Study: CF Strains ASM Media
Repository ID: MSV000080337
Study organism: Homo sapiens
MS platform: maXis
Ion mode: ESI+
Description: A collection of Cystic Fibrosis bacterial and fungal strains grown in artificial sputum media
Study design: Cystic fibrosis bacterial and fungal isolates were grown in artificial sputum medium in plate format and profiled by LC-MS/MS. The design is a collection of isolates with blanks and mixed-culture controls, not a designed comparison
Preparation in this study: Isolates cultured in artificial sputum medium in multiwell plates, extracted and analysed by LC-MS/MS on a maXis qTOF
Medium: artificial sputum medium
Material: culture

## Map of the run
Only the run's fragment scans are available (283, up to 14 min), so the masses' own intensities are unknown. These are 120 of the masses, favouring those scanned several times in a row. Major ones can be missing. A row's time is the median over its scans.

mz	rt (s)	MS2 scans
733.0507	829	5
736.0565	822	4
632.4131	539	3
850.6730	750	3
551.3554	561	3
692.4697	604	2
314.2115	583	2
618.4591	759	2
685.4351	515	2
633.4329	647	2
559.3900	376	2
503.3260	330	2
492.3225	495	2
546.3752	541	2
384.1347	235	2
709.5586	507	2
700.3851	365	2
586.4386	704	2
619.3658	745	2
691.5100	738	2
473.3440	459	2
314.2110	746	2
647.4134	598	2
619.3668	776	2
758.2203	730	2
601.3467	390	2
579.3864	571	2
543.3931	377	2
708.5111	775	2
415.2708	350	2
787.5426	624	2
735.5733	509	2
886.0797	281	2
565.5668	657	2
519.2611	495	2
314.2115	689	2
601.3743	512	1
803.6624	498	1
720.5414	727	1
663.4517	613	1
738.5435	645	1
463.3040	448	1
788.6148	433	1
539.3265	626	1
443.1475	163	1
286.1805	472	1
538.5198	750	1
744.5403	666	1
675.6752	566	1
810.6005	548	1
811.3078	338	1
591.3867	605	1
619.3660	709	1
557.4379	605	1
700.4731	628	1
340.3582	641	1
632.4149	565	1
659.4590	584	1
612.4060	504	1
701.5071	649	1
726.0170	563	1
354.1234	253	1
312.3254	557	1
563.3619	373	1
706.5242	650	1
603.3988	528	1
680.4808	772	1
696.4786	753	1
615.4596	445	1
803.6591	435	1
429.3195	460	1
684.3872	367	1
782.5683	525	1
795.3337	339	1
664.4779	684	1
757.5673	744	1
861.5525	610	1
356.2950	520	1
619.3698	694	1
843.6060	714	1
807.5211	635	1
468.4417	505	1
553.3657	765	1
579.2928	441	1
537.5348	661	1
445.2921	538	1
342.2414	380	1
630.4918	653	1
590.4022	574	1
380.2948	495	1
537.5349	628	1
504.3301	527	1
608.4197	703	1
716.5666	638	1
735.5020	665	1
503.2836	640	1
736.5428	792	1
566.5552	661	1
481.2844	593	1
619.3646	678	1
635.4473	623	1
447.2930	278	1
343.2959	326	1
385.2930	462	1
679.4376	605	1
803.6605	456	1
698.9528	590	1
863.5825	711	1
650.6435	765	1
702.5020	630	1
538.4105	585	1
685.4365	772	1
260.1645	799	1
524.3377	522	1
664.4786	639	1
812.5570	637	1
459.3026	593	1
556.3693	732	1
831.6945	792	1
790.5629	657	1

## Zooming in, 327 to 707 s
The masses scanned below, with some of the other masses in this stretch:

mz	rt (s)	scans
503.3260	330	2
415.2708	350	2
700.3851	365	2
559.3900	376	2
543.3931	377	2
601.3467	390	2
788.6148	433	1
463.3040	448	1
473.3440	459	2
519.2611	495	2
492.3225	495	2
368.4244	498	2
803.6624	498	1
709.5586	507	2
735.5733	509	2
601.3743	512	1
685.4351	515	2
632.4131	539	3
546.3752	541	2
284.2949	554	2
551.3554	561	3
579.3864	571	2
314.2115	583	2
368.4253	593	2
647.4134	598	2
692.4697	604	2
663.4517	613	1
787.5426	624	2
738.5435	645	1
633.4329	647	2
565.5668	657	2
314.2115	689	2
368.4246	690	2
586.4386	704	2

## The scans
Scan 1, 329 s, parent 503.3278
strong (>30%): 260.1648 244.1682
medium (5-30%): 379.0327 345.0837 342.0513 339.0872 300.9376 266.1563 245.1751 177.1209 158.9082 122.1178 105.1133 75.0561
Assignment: Low-mass fragments fit 105.1133 C3H13N4+, 75.0561 C2H7N2O+. Formula: undetermined. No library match.

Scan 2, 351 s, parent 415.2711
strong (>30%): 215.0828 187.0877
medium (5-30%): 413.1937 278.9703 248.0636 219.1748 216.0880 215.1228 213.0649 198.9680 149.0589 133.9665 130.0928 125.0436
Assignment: Formula: undetermined. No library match.

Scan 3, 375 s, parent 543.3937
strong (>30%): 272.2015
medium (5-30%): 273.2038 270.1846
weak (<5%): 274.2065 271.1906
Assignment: Tentative composition C36H51N2O2+. (p = 0.82).
Peak formulas, by exact mass: m/z 270.1846 C18H24NO+; m/z 272.2015 C18H26NO+

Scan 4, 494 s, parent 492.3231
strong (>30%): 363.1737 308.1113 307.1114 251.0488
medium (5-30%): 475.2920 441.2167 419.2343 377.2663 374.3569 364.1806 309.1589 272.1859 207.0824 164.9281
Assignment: Tentative composition C30H42N3O3+.

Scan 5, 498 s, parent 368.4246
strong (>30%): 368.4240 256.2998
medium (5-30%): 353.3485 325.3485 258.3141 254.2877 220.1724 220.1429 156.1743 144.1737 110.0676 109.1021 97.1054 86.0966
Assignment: C25H54N+; most likely C25H54N as [M]+. No structure assigned.

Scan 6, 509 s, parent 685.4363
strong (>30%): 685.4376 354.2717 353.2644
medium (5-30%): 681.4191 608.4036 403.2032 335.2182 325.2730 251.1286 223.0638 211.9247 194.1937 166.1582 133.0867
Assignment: Tentative composition C42H63NaO4P+. Another ion of the same compound would help confirm this.

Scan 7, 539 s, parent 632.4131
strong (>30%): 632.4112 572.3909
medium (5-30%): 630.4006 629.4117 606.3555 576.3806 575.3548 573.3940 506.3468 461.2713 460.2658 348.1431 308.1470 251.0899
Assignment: Precursor loses C2H4O2 to 572.3909. Formula: undetermined. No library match.

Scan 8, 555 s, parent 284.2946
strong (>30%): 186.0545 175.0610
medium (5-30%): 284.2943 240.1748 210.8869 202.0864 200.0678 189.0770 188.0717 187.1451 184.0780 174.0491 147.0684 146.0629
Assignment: Tentative composition C18H38NO+. Some main peaks are unassigned, so the spectrum may be mixed.

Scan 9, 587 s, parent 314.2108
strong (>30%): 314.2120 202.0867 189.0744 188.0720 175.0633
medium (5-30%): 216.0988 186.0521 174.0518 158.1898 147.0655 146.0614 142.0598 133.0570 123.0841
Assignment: C20H28NO2+; most likely C20H27NO2 as [M+H]+. No structure assigned.

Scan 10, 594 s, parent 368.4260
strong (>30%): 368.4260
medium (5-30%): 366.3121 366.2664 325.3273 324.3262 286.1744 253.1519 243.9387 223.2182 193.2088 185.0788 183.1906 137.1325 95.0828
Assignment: Tentative composition C25H54N+. A better scan would help confirm this.

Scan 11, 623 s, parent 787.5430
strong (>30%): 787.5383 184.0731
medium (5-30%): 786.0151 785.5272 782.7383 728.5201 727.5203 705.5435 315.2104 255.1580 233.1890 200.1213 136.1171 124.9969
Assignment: Precursor loses C2H4O2 to 727.5203. Formula: undetermined. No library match.

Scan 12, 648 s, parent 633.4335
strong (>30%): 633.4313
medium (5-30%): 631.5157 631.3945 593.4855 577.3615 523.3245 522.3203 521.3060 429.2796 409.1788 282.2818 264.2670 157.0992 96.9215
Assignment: Tentative composition C35H62NaO8+. Another ion of the same compound would help confirm this.

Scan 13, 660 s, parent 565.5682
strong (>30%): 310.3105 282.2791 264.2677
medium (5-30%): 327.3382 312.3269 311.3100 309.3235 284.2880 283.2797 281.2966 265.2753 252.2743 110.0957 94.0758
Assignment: [M+H]+ of C36H72N2O2; a weak lead is N-[2-(hexadecanoylamino)ethyl]octadecanamide, CCCCCCCCCCCCCCCCCC(=O)NCCNC(=O)CCCCCCCCCCCCCCC or something close to it. A better scan would help confirm this. (p = 0.60).
Peak formulas, by exact mass: m/z 110.0957 C7H12N+; m/z 264.2677 C18H34N+; m/z 281.2966 C18H37N2+; m/z 282.2791 C18H36NO+; m/z 310.3105 C20H40NO+; m/z 312.3269 C20H42NO+; m/z 327.3382 C20H43N2O+

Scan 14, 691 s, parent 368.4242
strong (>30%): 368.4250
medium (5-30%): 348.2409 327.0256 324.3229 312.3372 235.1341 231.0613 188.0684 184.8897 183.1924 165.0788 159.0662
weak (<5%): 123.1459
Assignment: Tentative composition C25H54N+. A better scan would help confirm this.

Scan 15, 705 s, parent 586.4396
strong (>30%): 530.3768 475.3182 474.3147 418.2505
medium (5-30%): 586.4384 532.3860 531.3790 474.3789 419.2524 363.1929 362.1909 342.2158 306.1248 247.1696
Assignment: C36H61NO3P+; most likely C36H60NO3P as [M+H]+. No structure assigned. (p = 0.79). Likely class: Benzene and substituted derivatives.
Candidates for C36H60NO3P [M+H]+, with the chance of each: CCCCN(CCCC)P(=O)(Oc1ccc(C(C)(C)C)cc1C(C)(C)C)Oc1ccc(C(C)(C)C)cc1C(C)(C)C (in silico) (0.11); CC(C)(C)c1cc(C(C)(C)C)c(OP(N)(=O)Oc2c(C(C)(C)C)cc(C(C)(C)C)cc2C(C)(C)C)c(C(C)(C)C)c1 (in silico) (0.03); something else (0.86)
Peak formulas, by exact mass: m/z 306.1248 C16H21NO3P+; m/z 362.1909 C20H29NO3P+; m/z 418.2505 C24H37NO3P+ loss of C12H24; m/z 474.3147 C28H45NO3P+ loss of C8H16; m/z 530.3768 C32H53NO3P+ loss of C4H8; m/z 586.4384 C36H61NO3P+ precursor

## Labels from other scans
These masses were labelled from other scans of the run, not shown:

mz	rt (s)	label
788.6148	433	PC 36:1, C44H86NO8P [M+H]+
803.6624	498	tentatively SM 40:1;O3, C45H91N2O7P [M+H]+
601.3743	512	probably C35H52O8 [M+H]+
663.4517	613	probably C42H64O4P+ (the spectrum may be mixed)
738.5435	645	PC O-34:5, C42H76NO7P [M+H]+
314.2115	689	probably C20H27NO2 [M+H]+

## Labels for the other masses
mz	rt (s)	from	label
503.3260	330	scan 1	unassigned
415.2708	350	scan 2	unassigned
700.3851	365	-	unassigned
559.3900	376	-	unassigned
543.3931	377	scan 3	tentatively C36H51N2O2+
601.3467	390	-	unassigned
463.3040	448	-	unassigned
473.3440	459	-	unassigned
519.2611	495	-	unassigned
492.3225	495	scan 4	tentatively C30H42N3O3+
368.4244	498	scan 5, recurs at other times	probably C25H54N [M]+ (perhaps background, or a peak's tail)
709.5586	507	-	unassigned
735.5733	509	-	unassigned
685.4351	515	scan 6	tentatively C42H63NaO4P+
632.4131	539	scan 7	unassigned
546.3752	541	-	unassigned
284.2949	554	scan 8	tentatively C18H38NO+ (the spectrum may be mixed)
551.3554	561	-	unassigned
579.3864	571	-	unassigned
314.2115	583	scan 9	probably C20H27NO2 [M+H]+
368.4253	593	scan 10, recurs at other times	tentatively C25H54N+ (perhaps background, or a peak's tail)
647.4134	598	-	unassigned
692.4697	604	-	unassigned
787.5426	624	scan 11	unassigned
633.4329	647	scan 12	tentatively C35H62NaO8+
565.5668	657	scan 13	tentatively N-[2-(hexadecanoylamino)ethyl]octadecanamide or an isomer, C36H72N2O2 [M+H]+, usually a lab contaminant
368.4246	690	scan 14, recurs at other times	tentatively C25H54N+ (perhaps background, or a peak's tail)
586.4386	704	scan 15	probably C36H60NO3P [M+H]+